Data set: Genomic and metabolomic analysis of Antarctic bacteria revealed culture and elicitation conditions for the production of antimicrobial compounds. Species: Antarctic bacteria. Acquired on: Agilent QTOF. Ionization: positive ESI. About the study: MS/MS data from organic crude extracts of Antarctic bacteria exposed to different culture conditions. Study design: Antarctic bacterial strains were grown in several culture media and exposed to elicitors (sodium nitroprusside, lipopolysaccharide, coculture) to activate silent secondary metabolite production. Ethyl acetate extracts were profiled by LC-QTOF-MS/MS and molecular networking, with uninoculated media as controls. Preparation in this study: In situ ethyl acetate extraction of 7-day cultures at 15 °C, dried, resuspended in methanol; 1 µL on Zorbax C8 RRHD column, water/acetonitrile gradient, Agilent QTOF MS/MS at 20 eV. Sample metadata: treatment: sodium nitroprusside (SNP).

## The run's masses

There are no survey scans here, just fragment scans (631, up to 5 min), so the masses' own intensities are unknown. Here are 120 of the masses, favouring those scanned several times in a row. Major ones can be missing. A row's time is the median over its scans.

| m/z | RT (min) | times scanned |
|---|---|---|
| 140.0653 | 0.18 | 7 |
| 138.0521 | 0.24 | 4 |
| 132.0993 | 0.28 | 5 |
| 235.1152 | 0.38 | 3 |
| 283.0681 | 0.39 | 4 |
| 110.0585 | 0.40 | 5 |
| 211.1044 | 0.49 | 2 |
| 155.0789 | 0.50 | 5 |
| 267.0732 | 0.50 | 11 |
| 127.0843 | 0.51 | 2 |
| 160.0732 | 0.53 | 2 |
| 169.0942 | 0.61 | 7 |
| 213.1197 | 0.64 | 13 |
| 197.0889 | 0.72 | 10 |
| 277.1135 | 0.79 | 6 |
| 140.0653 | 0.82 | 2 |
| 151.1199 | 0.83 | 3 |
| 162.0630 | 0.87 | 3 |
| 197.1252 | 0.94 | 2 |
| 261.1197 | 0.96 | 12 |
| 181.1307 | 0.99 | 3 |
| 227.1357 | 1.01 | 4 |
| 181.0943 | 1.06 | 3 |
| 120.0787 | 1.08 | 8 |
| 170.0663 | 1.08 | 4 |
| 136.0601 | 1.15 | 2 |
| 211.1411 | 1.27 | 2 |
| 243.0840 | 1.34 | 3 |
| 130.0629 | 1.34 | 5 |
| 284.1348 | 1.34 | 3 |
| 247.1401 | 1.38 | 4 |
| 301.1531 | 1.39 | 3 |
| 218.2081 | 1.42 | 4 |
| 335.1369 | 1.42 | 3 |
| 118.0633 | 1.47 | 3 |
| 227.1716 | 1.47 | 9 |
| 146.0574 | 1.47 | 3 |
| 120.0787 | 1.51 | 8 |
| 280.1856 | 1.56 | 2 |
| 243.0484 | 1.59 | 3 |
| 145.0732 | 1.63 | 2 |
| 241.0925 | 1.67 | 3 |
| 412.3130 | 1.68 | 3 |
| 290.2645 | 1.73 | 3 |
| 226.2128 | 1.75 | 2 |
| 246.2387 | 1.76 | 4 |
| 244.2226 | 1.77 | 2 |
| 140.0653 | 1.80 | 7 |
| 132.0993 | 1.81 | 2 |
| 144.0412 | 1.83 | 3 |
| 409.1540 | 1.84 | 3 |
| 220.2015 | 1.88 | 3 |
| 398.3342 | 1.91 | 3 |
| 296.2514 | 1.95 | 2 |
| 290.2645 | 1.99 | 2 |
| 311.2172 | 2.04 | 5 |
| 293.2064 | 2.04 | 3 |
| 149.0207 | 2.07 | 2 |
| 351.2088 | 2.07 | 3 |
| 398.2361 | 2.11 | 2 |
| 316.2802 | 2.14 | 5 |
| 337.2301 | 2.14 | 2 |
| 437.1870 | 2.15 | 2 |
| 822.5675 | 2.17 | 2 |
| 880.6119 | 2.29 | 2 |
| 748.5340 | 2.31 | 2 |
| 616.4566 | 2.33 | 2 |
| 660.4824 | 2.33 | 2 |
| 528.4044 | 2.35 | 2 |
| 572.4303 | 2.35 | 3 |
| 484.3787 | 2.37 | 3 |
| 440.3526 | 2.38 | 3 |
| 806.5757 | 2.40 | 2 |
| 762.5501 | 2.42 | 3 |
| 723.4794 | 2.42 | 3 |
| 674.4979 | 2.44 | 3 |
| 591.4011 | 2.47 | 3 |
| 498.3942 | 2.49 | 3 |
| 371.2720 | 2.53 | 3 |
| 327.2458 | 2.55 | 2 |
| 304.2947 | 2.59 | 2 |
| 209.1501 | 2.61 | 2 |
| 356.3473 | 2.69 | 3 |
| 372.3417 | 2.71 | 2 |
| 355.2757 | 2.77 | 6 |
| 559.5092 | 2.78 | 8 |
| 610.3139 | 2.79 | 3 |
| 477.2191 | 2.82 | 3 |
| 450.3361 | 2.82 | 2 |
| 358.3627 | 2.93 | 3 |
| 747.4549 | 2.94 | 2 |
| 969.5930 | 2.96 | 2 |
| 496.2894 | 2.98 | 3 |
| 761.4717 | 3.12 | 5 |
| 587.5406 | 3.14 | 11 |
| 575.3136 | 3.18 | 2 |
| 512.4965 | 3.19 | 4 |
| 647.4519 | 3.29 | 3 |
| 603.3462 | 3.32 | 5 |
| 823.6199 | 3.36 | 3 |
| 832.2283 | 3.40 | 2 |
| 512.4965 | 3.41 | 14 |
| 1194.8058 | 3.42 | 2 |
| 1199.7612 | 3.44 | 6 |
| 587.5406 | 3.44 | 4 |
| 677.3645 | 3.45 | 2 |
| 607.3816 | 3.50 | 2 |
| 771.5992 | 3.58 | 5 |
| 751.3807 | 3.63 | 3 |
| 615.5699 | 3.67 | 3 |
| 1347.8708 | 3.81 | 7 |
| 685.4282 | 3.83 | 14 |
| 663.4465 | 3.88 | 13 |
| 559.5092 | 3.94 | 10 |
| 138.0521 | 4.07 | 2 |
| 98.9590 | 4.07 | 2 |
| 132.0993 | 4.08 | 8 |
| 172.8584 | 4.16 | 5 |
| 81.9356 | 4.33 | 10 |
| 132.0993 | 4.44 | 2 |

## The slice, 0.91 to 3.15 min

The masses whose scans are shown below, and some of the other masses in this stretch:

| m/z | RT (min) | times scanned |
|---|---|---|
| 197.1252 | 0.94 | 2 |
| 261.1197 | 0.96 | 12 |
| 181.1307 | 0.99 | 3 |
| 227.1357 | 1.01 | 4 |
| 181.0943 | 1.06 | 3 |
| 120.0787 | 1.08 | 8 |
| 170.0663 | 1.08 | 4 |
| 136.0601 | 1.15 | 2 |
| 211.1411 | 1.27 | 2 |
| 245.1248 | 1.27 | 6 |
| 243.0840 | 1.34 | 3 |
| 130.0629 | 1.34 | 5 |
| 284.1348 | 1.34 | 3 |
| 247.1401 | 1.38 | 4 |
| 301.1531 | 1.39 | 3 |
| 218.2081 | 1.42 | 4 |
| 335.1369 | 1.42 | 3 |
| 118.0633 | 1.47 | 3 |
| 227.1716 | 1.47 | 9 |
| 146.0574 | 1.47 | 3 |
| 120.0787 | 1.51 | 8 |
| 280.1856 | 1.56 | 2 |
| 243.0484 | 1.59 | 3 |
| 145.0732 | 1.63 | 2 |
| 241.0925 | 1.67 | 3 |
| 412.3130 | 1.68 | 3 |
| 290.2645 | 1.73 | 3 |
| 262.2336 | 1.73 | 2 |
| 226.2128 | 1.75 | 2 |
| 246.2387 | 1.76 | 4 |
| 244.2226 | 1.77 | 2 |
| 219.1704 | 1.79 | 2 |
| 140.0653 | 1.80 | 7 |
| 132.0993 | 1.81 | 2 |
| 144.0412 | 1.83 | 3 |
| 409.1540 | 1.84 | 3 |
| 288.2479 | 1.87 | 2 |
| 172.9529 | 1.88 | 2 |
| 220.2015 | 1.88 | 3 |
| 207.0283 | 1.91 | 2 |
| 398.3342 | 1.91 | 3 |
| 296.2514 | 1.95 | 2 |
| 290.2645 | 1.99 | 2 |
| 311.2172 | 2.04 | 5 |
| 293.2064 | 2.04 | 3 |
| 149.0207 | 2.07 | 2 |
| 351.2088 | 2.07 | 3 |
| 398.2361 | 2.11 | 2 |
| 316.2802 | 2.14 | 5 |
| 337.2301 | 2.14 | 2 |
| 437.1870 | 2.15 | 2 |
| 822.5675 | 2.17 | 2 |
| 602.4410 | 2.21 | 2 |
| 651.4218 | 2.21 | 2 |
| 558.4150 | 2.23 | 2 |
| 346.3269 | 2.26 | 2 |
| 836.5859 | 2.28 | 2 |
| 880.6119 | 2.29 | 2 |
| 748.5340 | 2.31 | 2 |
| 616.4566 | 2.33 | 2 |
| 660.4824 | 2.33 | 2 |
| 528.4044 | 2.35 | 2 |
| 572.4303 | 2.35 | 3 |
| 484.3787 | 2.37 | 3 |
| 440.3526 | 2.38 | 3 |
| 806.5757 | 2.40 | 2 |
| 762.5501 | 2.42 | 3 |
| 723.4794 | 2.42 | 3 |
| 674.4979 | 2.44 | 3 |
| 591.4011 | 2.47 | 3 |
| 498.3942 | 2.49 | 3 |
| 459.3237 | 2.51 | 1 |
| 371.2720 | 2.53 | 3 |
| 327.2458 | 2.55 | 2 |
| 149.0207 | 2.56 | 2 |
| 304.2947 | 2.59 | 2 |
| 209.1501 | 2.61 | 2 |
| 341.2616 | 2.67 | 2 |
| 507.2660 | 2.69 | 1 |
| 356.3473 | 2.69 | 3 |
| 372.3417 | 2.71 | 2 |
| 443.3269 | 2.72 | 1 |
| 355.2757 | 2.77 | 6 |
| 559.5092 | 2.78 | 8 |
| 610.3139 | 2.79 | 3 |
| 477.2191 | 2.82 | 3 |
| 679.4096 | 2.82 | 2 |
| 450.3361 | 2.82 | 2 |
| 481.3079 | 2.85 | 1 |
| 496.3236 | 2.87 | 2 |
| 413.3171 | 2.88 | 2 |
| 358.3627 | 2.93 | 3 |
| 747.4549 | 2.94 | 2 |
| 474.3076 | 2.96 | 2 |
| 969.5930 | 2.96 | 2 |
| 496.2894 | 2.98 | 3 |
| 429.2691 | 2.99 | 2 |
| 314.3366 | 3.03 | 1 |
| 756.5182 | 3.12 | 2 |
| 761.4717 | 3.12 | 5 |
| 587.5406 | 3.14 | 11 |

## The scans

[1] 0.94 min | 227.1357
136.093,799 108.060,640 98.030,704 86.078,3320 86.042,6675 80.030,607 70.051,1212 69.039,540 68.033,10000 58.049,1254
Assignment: Ion formula probably C11H19N2O3+. A better scan would help confirm this. Some main peaks are unassigned, so the spectrum may be mixed.

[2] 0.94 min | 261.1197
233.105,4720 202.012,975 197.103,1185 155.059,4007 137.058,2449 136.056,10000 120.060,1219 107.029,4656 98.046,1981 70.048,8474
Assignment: Ion formula probably C14H17N2O3+. A better scan would help confirm this.

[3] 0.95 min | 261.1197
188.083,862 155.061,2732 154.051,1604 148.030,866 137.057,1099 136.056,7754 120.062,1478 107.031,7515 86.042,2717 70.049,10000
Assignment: Ion formula probably C14H17N2O3+. A better scan would help confirm this. Some main peaks are unassigned, so the spectrum may be mixed.

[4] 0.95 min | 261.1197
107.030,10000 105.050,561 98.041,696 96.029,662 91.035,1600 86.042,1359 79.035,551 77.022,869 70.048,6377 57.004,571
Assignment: Ion formula probably C14H17N2O3+. A better scan would help confirm this. Some main peaks are unassigned, so the spectrum may be mixed.

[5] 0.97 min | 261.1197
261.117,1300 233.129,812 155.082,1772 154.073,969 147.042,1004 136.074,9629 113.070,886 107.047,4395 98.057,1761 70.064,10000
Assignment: Tentatively cyclo(tyrosyl-prolyl), O=C1NC(Cc2ccc(O)cc2)C(=O)N2CCCC12 or a related isomer (C14H16N2O3, [M+H]+).
Peak assignments: 70.064 C4H8N+ loss of C10H9NO3 | 113.070 C5H9N2O+ loss of C9H8O2 | 136.074 C8H10NO+ loss of C6H7NO2 | 147.042 C9H7O2+ loss of C5H10N2O | 155.082 C7H11N2O2+ loss of C7H6O | 233.129 C13H17N2O2+ loss of CO

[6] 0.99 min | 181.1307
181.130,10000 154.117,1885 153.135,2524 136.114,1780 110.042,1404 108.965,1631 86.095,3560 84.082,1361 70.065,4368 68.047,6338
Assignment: Precursor loses CO to 153.135. By mass alone: 86.095 C5H12N+, 84.082 C5H10N+, 70.065 C4H8N+. Often a marker: 86.095 (leucine or isoleucine immonium), 84.082 (lysine or pipecolate immonium), 70.065 (proline immonium); isomers are possible. No confident formula. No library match.

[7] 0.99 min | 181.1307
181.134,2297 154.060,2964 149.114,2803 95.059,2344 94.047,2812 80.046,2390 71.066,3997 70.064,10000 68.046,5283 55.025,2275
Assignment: By mass alone: 70.064 C4H8N+. Often a marker: 70.064 (proline immonium); isomers are possible. No confident formula. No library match.

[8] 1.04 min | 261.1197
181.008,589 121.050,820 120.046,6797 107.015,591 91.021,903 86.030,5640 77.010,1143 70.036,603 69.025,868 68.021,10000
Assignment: Ion formula C14H17N2O3+; adduct and structure open. A better scan would help confirm this. Some main peaks are unassigned, so the spectrum may be mixed.

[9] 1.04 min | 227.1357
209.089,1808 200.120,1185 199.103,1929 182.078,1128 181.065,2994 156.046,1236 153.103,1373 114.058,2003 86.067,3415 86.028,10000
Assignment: Ion formula probably C11H19N2O3+. A better scan would help confirm this.

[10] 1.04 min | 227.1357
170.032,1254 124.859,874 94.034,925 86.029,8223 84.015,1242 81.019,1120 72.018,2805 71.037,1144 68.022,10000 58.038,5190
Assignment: Ion formula probably C11H19N2O3+. A better scan would help confirm this. Some main peaks are unassigned, so the spectrum may be mixed.

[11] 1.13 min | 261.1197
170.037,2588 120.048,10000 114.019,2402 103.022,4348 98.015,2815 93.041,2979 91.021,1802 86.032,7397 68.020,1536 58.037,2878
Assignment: Ion formula C14H17N2O3+; adduct and structure open. A better scan would help confirm this. Some main peaks are unassigned, so the spectrum may be mixed.

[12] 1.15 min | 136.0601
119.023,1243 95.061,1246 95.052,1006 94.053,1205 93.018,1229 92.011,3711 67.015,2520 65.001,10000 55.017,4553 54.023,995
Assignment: Ion formula probably C5H6N5+. A better scan would help confirm this.

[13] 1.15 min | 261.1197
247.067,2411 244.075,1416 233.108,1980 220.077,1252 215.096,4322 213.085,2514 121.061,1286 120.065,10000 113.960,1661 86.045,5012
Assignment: Ion formula probably C14H17N2O3+. A better scan would help confirm this.

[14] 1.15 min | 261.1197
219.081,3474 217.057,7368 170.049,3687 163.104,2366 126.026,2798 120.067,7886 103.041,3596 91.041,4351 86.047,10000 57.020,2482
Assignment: Ion formula probably C14H17N2O3+. A better scan would help confirm this.

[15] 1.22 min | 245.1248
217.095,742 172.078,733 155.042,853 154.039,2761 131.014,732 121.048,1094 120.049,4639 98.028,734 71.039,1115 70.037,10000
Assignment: Ion formula probably C14H17N2O2+. A better scan would help confirm this. Some main peaks are unassigned, so the spectrum may be mixed.

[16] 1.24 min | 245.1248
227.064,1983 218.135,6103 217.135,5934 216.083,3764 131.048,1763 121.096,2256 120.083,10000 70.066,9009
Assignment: Ion formula C14H17N2O2+; adduct and structure open. A better scan would help confirm this.

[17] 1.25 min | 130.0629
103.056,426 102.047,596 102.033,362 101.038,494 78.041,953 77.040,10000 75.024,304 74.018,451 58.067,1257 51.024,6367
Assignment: By mass alone: 58.067 C3H8N+, 51.024 C4H3+. No confident formula. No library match.

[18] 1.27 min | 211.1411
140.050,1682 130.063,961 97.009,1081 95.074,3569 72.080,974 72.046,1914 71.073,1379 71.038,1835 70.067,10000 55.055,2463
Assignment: Ion formula C11H19N2O2+; adduct and structure open. A better scan would help confirm this.

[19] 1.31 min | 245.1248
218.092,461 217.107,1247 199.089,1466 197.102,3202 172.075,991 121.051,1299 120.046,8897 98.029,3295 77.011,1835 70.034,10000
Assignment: Ion formula probably C14H17N2O2+. A better scan would help confirm this. Some main peaks are unassigned, so the spectrum may be mixed.

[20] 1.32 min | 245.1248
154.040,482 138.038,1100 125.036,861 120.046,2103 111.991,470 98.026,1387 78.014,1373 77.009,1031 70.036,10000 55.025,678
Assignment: Ion formula probably C14H17N2O2+. A better scan would help confirm this. Some main peaks are unassigned, so the spectrum may be mixed.

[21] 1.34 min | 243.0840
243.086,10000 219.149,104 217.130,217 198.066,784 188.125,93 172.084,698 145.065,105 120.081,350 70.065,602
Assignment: Ion formula probably C12H11N4O2+. A better scan would help confirm this.

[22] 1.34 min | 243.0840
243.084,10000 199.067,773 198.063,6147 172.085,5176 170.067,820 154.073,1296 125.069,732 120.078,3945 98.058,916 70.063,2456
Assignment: Precursor loses CH3NO to 198.063. By mass alone: 70.063 C4H8N+. Often a marker: 70.063 (proline immonium); isomers are possible. No confident formula. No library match.

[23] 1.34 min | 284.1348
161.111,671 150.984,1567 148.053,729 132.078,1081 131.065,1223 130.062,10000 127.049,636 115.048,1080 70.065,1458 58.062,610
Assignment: By mass alone: 115.048 C4H7N2O2+, 70.065 C4H8N+. No confident formula. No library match.

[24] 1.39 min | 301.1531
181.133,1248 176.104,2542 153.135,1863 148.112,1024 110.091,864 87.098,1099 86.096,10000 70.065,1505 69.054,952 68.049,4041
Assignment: Ion formula probably C17H21N2O3+.
Peak assignments: 68.049 C4H6N+ | 70.065 C4H8N+ | 86.096 C5H12N+ | 148.112 C10H14N+ loss of C7H7NO3 | 181.133 C10H17N2O+ loss of C7H4O2

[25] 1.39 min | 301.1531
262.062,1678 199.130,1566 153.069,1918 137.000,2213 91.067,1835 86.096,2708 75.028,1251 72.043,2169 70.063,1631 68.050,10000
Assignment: Ion formula probably C17H21N2O3+.
Peak assignments: 68.050 C4H6N+ | 72.043 C3H6NO+ | 86.096 C5H12N+ | 153.069 C12H9+ loss of C5H12N2O3

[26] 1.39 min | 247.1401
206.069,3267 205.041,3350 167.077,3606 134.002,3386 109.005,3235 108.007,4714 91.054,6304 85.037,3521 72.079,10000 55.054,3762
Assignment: By mass alone: 72.079 C4H10N+, 55.054 C4H7+. No confident formula. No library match.

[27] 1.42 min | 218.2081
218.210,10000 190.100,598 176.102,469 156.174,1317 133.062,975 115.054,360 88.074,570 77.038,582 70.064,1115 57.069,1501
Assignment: By mass alone: 156.174 C10H22N+, 88.074 C4H10NO+. No confident formula. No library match.

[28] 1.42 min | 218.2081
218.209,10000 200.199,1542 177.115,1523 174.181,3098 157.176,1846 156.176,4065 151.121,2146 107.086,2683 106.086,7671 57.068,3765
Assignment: Precursor loses H2O to 200.199. By mass alone: 57.068 C4H9+. No confident formula. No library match.

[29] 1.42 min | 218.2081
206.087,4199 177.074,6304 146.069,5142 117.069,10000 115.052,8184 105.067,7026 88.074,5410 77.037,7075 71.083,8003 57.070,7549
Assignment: By mass alone: 88.074 C4H10NO+. No confident formula. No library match.

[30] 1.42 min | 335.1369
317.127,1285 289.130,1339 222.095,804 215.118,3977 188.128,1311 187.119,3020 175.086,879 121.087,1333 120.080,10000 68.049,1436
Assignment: Ion formula probably C20H19N2O3+.
Peak assignments: 68.049 C4H6N+ | 120.080 C8H10N+ | 175.086 C10H11N2O+ loss of C10H8O2 | 215.118 C13H15N2O+ loss of C7H4O2 | 289.130 C19H17N2O+ loss of CH2O2 | 317.127 C20H17N2O2+ loss of H2O

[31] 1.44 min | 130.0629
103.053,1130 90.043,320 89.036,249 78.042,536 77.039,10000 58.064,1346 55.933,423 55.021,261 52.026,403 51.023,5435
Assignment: Precursor loses HCN to 103.053. By mass alone: 77.039 C6H5+, 51.023 C4H3+. No confident formula. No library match.

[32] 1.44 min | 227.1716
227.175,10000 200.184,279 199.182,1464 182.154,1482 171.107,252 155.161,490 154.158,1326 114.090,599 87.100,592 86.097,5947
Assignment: Tentatively Cyclo(L-leucyl-leucyl), CC(C)CC1NC(=O)C(CC(C)C)NC1=O or a related isomer (C12H22N2O2, [M+H]+). Likely class: Carboxylic acids and derivatives.
Peak assignments: 86.097 C5H12N+ loss of C7H11NO2 | 114.090 C6H12NO+ loss of C6H11NO | 154.158 C10H20N+ loss of C2H3NO2 | 182.154 C11H20NO+ loss of CH3NO | 199.182 C11H23N2O+ loss of CO | 227.175 C12H23N2O2+ (precursor)

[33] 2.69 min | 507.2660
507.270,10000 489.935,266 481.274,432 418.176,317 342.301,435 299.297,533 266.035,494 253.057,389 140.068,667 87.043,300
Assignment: Ion formula probably C29H40NaO6+. A better scan would help confirm this.

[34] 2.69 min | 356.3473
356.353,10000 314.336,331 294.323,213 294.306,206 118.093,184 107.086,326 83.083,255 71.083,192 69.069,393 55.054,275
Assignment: Ion formula C22H46NO2+; adduct and structure open. A better scan would help confirm this.

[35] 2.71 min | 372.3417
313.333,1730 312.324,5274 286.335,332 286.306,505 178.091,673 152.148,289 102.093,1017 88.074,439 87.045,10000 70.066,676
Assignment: Ion formula probably C22H46NO3+.
Peak assignments: 70.066 C4H8N+ | 87.045 C4H7O2+ | 88.074 C4H10NO+ | 312.324 C20H42NO+ loss of C2H4O2

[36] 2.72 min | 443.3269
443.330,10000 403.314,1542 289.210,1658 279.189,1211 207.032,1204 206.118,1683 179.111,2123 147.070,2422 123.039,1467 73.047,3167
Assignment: Reads as siloxane background ion. A better scan would help confirm this.

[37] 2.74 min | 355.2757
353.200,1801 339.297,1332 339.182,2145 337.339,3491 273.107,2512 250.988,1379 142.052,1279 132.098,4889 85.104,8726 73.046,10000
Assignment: Reads as siloxane background ion. A better scan would help confirm this.

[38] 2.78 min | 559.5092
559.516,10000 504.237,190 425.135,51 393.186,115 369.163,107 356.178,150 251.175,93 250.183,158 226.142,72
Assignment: Ion formula C34H68N2NaO2+; adduct and structure open. Another ion of the same compound would help confirm this.

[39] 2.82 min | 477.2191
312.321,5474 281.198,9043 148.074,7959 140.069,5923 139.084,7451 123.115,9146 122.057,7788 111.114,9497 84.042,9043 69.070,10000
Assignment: By mass alone: 69.070 C5H9+. No confident formula. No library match.

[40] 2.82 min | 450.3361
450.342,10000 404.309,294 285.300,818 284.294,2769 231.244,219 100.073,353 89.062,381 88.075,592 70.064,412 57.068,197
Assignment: By mass alone: 88.075 C4H10NO+, 70.064 C4H8N+, 57.068 C4H9+. No confident formula. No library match.

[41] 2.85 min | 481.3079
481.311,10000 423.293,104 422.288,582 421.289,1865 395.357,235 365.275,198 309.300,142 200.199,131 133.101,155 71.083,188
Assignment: Likely formula C25H46O7 ([M+Na]+, ion C25H46NaO7+). A better scan would help confirm this.
Structure candidates for C25H46O7 [M+Na]+, most likely first: CCCCCCCCCCCCCCCC(CC(=O)OC(CO)COC(C)=O)OC(C)=O, p=13% | something else, p=87%
Peak assignments: 133.101 C10H13+ | 421.289 C23H42NaO5+ loss of C2H4O2 | 481.311 C25H46NaO7+ (precursor)

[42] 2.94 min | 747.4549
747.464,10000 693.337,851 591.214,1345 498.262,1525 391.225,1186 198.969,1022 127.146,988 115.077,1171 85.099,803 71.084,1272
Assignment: By mass alone: 127.146 C9H19+, 85.099 C6H13+, 71.084 C5H11+. No confident formula. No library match.

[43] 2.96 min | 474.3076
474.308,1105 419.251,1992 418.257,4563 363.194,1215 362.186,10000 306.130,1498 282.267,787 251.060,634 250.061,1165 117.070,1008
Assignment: Ion formula probably C28H45NO3P+.
Structure candidates for C28H44NO3P [M+H]+, most likely first: CC(C)(C)c1ccc(OP(N)(=O)Oc2ccc(C(C)(C)C)cc2C(C)(C)C)c(C(C)(C)C)c1 (in silico), p=13% | something else, p=87%
Peak assignments: 117.070 C9H9+ | 250.061 C12H13NO3P+ | 362.186 C20H29NO3P+ loss of C8H16 | 474.308 C28H45NO3P+ (precursor)

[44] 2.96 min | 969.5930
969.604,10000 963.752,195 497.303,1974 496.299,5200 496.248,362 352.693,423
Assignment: Ion formula probably C56H88N2NaO6P2+. Another ion of the same compound would help confirm this.

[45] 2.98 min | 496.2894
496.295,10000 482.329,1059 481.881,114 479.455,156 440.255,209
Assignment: Ion formula probably C28H44NNaO3P+. Another ion of the same compound would help confirm this.

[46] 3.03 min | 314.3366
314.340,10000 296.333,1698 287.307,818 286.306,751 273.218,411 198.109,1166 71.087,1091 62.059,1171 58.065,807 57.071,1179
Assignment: Precursor loses C2H4 to 286.306. By mass alone: 71.087 C5H11+, 62.059 C2H8NO+, 58.065 C3H8N+, 57.071 C4H9+. No confident formula. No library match.

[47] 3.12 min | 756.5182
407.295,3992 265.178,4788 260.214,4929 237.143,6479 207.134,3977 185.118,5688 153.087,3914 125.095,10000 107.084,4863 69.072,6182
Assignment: Ion formula probably C41H75NO9P+. A better scan would help confirm this.
Peak assignments: 107.084 C8H11+ | 125.095 C8H13O+ | 185.118 C10H17O3+ | 265.178 C16H25O3+

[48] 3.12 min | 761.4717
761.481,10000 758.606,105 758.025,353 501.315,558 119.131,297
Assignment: Ion formula probably C41H70NaO11+. Another ion of the same compound would help confirm this.

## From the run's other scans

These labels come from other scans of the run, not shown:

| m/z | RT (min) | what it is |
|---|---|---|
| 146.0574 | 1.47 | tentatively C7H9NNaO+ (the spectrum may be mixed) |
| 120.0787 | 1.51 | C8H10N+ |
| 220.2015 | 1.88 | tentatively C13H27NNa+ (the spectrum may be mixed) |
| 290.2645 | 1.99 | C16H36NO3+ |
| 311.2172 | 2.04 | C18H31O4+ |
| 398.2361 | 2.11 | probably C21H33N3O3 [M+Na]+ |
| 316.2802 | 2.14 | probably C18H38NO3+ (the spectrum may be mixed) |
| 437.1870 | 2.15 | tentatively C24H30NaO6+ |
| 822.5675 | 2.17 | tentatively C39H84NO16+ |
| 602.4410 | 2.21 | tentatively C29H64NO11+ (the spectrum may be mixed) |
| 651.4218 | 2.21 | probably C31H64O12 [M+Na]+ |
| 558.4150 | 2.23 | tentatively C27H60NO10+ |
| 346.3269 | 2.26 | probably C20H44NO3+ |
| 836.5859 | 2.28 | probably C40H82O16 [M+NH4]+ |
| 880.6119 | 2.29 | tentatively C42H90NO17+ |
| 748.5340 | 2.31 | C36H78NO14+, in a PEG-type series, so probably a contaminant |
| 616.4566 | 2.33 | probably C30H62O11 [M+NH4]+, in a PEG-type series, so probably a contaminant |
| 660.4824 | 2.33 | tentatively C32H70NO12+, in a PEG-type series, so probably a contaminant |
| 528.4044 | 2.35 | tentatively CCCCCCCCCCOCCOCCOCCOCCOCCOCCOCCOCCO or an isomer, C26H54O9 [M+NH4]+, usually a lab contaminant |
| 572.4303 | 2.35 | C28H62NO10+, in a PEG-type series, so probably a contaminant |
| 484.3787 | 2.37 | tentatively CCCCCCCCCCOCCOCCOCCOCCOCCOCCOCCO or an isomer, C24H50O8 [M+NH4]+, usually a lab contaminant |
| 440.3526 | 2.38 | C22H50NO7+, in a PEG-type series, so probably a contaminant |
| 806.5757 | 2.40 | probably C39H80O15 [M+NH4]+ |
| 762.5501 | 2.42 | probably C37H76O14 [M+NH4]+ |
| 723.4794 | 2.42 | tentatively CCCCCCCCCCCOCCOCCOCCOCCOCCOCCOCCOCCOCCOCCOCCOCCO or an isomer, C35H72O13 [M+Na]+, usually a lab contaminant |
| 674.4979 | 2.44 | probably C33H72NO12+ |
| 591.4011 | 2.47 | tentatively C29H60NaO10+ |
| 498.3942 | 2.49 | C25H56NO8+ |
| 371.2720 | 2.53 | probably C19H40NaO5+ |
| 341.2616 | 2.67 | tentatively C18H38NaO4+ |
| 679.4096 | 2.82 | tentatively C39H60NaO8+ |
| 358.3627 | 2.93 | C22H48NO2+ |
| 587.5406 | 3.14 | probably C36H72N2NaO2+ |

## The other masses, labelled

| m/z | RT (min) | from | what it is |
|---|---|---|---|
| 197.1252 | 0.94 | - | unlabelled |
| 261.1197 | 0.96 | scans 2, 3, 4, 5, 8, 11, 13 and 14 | tentatively cyclo(tyrosyl-prolyl) or an isomer, C14H16N2O3 [M+H]+ |
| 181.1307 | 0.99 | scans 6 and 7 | unlabelled |
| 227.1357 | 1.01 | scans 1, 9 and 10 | tentatively C11H19N2O3+ (the spectrum may be mixed) |
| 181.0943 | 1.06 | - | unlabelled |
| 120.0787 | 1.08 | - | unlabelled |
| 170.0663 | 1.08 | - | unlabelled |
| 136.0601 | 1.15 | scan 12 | tentatively C5H6N5+ |
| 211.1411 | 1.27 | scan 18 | probably C11H19N2O2+ |
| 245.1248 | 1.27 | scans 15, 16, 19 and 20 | tentatively C14H17N2O2+ (the spectrum may be mixed) |
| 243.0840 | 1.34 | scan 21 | tentatively C12H11N4O2+ |
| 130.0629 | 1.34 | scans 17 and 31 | unlabelled |
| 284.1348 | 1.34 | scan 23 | unlabelled |
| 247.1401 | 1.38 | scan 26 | unlabelled |
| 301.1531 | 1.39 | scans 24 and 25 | tentatively C17H21N2O3+ |
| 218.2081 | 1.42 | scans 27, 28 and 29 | unlabelled |
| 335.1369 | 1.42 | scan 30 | tentatively C20H19N2O3+ |
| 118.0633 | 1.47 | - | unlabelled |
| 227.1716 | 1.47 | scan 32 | tentatively Cyclo(L-leucyl-leucyl) or an isomer, C12H22N2O2 [M+H]+ |
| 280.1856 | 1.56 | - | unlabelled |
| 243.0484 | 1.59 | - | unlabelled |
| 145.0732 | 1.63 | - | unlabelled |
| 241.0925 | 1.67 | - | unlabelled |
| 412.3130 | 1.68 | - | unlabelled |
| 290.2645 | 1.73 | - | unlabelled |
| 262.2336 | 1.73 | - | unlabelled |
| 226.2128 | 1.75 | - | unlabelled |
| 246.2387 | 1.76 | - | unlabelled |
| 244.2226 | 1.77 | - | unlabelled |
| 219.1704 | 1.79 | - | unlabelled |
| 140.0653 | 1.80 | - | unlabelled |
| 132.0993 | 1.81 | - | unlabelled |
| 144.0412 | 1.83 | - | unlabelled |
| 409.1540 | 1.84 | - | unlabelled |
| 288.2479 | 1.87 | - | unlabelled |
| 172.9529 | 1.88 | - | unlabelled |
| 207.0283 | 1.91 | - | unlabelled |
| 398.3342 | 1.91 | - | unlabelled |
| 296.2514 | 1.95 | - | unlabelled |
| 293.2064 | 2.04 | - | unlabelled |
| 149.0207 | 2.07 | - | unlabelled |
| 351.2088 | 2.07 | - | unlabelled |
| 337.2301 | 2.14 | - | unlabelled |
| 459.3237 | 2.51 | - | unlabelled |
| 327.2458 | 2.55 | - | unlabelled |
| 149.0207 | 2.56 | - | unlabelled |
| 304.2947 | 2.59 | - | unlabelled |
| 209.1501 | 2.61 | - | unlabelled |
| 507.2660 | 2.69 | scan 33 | tentatively C29H40NaO6+ |
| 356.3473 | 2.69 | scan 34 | probably C22H46NO2+ |
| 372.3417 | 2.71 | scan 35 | tentatively C22H46NO3+ |
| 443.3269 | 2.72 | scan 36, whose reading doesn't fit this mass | unlabelled |
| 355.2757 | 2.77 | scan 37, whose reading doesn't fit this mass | unlabelled |
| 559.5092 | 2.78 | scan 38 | probably C34H68N2NaO2+ |
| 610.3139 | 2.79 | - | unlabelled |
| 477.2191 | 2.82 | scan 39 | unlabelled |
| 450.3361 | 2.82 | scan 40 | unlabelled |
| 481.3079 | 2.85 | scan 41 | probably C25H46O7 [M+Na]+ |
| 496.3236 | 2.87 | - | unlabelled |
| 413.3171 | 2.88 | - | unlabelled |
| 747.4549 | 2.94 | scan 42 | unlabelled |
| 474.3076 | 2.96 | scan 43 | tentatively C28H45NO3P+ |
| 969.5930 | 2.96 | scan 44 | tentatively C56H88N2NaO6P2+ |
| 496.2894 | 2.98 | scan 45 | tentatively C28H44NNaO3P+ |
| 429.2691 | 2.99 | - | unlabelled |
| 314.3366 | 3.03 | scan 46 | unlabelled |
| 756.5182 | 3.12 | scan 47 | tentatively C41H75NO9P+ |
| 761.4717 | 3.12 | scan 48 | tentatively C41H70NaO11+ |